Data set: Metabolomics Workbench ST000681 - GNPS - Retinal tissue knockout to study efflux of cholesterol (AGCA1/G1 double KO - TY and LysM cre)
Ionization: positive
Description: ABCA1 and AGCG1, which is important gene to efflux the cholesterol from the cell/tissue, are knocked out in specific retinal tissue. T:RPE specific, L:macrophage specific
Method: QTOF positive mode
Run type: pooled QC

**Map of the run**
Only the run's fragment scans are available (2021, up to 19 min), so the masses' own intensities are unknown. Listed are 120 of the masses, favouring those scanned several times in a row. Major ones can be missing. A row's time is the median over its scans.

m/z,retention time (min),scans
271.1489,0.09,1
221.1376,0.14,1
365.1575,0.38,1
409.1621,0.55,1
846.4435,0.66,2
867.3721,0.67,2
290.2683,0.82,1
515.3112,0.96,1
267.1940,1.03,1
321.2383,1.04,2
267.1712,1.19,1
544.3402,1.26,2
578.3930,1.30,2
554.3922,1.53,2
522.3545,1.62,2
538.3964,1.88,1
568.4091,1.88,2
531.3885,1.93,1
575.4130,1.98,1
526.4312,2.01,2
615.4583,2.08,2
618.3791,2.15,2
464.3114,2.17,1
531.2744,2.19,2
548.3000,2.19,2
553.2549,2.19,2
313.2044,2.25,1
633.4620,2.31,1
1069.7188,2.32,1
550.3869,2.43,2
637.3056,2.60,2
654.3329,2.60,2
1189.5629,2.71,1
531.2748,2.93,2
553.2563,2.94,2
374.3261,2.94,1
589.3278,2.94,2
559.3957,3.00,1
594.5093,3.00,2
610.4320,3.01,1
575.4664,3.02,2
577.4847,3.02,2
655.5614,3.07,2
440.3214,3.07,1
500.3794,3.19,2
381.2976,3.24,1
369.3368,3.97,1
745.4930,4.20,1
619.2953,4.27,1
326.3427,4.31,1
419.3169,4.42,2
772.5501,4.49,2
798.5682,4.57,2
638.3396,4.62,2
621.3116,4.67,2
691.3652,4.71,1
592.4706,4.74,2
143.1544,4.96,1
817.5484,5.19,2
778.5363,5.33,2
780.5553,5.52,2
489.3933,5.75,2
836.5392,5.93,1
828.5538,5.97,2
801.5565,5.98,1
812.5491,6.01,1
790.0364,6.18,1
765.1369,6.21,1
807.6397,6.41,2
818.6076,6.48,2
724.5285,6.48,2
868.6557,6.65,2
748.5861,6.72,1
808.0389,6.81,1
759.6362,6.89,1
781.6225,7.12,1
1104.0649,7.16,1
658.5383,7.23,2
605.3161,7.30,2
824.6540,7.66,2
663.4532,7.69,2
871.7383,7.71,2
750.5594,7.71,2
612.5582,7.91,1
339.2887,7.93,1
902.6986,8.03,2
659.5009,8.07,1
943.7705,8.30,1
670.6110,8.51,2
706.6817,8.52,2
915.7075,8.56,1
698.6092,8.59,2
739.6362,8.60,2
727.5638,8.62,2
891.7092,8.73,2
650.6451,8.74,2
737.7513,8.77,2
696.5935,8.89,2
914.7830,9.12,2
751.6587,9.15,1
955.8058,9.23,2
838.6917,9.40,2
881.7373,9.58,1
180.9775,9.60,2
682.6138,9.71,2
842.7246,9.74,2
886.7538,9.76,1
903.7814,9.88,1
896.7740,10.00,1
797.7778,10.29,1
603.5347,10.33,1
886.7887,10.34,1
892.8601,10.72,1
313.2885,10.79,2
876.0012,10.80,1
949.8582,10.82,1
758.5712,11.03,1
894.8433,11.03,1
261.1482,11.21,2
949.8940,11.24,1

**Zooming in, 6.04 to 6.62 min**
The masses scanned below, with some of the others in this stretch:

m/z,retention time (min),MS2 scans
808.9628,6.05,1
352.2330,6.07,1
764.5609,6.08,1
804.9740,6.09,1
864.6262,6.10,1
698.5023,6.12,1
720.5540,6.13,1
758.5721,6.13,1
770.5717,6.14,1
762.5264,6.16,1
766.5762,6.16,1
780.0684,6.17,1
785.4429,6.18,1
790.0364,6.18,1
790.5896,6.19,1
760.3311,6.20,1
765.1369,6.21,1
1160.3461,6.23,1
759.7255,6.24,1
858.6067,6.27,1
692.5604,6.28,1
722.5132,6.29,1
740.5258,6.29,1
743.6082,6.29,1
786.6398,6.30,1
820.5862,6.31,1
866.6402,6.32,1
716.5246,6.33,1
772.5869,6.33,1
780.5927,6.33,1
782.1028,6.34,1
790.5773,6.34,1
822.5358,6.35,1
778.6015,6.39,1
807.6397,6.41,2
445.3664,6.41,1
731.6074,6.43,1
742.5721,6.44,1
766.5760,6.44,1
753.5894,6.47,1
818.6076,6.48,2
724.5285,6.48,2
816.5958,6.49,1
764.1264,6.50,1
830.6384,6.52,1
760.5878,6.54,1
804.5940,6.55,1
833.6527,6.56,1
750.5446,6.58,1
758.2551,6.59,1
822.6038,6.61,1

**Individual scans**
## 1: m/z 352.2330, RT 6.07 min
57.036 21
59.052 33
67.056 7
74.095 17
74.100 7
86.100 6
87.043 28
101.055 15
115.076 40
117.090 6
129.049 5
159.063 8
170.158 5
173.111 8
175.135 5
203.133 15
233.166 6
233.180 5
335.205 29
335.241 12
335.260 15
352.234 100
Losses from the precursor: NH3 to 335.205. Low-mass fragments fit 115.076 C6H11O2+, 87.043 C4H7O2+, 74.095 C4H12N+. No formula scored well. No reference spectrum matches.

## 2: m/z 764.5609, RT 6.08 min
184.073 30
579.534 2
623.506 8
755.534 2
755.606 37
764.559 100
Lipid: PC O-36:6 (C44H78NO7P, [M+H]+).
Peaks: 184.073 C5H15NO4P+; 579.534 C37H71O4+; 623.506 C41H67O4+; 764.559 precursor

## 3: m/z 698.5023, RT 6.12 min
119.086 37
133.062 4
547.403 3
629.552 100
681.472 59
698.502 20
Ion formula probably C42H68NO7+. A better scan would help confirm this.

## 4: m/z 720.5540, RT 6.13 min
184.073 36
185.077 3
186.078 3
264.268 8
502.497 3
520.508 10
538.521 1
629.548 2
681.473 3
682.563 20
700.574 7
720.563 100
Level 3: PC 31:0 | C39H78NO8P | [M+H]+.
Peaks: 184.073 C5H15NO4P+; 264.268 C18H34N+; 502.497 C34H64NO+; 520.508 C34H66NO2+

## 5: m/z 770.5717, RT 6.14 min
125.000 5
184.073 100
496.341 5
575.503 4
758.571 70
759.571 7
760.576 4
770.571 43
Composition C43H81NO8P+; not identified further. Estimated probability 0.93.
Peaks: 125.000 C2H6O4P+; 184.073 C5H15NO4P+; 496.341 C24H51NO7P+; 770.571 precursor

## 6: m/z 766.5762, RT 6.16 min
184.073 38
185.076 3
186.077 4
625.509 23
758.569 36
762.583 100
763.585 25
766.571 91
Ion formula probably C44H81NO7P+. Much of the strong signal is not assigned to this ion.

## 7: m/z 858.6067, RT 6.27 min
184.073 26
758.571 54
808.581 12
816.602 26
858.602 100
Ion formula probably C50H85NO8P+. A better scan would help confirm this. Estimated probability 0.59.
Peaks: 184.073 C5H15NO4P+; 808.581 C46H83NO8P+ (loss of C4H2); 858.602 precursor

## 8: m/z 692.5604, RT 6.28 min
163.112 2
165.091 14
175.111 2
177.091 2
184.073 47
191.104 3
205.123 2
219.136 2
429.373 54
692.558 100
Reads as inorganic or metal-containing ion. A better scan would help confirm this. Estimated probability 0.61.

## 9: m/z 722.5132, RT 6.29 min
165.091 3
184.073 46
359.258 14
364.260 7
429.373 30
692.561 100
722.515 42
Composition C41H73NO7P+; not identified further.

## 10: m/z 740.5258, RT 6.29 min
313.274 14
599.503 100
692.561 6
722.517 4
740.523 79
Level 3: PE 36:4 | C41H74NO8P | [M+H]+.
Peaks: 313.274 C19H37O3+; 599.503 C39H67O4+; 740.523 precursor

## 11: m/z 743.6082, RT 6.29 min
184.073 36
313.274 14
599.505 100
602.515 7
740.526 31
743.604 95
Composition C42H84N2O6P+; not identified further. A better scan would help confirm this.

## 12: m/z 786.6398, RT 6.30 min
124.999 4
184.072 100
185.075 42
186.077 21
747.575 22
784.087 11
The ion is best explained as C45H89NO7P+.
Peaks: 124.999 C2H6O4P+; 184.072 C5H15NO4P+

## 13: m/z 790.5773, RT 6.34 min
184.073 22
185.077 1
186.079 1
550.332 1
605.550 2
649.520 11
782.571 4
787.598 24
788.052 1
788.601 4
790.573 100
Lipid: PC O-38:7 (C46H80NO7P, [M+H]+).
Peaks: 184.073 C5H15NO4P+; 605.550 C39H73O4+; 790.573 precursor

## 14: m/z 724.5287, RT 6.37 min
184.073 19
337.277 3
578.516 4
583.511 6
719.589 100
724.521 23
Ion formula probably C41H75NO7P+. Much of the strong signal is not assigned to this ion.

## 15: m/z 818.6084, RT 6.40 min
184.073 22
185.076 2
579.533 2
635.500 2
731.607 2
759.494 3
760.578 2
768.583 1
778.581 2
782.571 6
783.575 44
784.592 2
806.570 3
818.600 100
ether phosphatidylcholine; PC O-40:7; C48H84NO7P; [M+H]+.
Peaks: 184.073 C5H15NO4P+; 731.607 C46H84O4P+ (loss of C2HNO3); 818.600 precursor

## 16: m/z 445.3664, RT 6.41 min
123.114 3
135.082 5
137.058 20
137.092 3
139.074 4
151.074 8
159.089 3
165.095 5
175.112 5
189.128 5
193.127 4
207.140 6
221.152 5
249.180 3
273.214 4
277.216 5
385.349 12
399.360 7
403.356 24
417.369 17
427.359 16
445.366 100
Composition C29H49O3+; not identified further. Estimated probability 0.97.
Peaks: 135.082 C9H11O+; 137.058 C8H9O2+; 175.112 C12H15O+; 189.128 C13H17O+; 221.152 C14H21O2+; 277.216 C18H29O2+; 385.349 C27H45O+ (loss of C2H4O2); 399.360 C28H47O+ (loss of CH2O2); 403.356 C27H47O2+ (loss of C2H2O); 417.369 C28H49O2+ (loss of CO); 427.359 C29H47O2+ (loss of H2O); 445.366 precursor

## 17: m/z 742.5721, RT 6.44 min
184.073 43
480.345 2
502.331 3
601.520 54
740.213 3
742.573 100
Level 3: PC O-34:3 | C42H80NO7P | [M+H]+.
Peaks: 184.073 C5H15NO4P+; 502.331 C26H49NO6P+; 601.520 C39H69O4+; 742.573 precursor

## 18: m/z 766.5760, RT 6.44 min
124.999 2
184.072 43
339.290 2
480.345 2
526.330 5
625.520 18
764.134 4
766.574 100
Lipid: PC O-36:5 (C44H80NO7P, [M+H]+).
Peaks: 124.999 C2H6O4P+; 184.072 C5H15NO4P+; 480.345 C24H51NO6P+; 526.330 C28H49NO6P+; 766.574 precursor

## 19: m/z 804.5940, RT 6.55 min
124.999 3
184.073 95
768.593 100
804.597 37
Ion formula probably C47H83NO7P+.

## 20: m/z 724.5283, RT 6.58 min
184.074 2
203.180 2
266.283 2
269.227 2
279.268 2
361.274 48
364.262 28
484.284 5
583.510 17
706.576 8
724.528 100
Composition C41H75NO7P+; not identified further. Estimated probability 1.00. Class: Glycerophospholipids.
Peaks: 203.180 C15H23+; 266.283 C18H36N+; 279.268 C19H35O+; 361.274 C23H37O3+; 484.284 C25H43NO6P+; 583.510 C39H67O3+; 724.528 precursor

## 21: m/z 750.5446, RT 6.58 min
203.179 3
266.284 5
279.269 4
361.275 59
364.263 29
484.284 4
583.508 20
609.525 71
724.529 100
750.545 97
Lipid PE O-38:6 (C43H76NO7P, [M+H]+); chains and positions are not fixed. Estimated probability 0.94.
Peaks: 266.284 C18H36N+; 361.275 C23H37O3+; 583.508 C39H67O3+; 609.525 C41H69O3+; 724.529 C41H75NO7P+ (loss of C2H2); 750.545 precursor

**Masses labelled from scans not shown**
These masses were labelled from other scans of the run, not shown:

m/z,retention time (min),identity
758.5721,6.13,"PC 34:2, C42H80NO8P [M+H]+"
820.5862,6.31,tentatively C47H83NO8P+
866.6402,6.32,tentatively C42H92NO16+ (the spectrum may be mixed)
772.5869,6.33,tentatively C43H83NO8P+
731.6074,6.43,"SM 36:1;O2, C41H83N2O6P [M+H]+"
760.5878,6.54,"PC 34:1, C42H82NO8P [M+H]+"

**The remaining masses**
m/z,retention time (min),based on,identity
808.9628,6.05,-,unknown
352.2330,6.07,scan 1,unknown
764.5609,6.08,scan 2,"PC O-36:6, C44H78NO7P [M+H]+"
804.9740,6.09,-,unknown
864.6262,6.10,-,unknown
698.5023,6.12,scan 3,tentatively C42H68NO7+
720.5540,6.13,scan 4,"PC 31:0, C39H78NO8P [M+H]+"
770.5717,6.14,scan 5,C43H81NO8P+
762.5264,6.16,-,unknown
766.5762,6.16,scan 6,tentatively C44H81NO7P+ (the spectrum may be mixed)
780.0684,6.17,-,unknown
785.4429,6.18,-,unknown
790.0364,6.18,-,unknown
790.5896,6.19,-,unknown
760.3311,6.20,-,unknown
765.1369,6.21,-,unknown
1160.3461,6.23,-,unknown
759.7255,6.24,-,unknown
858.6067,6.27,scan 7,tentatively C50H85NO8P+
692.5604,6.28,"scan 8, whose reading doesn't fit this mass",unknown
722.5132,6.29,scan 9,probably C41H73NO7P+
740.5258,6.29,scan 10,"PE 36:4, C41H74NO8P [M+H]+"
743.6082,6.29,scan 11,probably C42H84N2O6P+
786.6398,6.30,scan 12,C45H89NO7P+
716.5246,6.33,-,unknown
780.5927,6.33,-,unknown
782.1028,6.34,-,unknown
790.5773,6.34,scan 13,"PC O-38:7, C46H80NO7P [M+H]+"
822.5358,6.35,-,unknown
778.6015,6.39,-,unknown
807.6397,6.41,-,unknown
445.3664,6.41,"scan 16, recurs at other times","C29H49O3+ (perhaps background, or a peak's tail)"
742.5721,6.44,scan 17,"PC O-34:3, C42H80NO7P [M+H]+"
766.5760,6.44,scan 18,"PC O-36:5, C44H80NO7P [M+H]+"
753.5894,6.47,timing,probably [M+Na]+ of the molecule that gives 731.6074 (SM 36:1;O2)
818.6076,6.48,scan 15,"PC O-40:7, C48H84NO7P [M+H]+"
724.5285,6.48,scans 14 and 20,tentatively C41H75NO7P+ (the spectrum may be mixed)
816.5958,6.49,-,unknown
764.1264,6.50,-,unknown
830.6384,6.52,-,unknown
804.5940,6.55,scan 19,tentatively C47H83NO7P+
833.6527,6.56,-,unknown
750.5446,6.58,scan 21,"PE O-38:6, C43H76NO7P [M+H]+"
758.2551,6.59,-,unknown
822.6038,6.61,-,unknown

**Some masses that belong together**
- At 6.43 min, 2 masses probably come from one molecule, SM 36:1;O2 (C41H83N2O6P): 731.6074 [M+H]+ and 753.5894 [M+Na]+.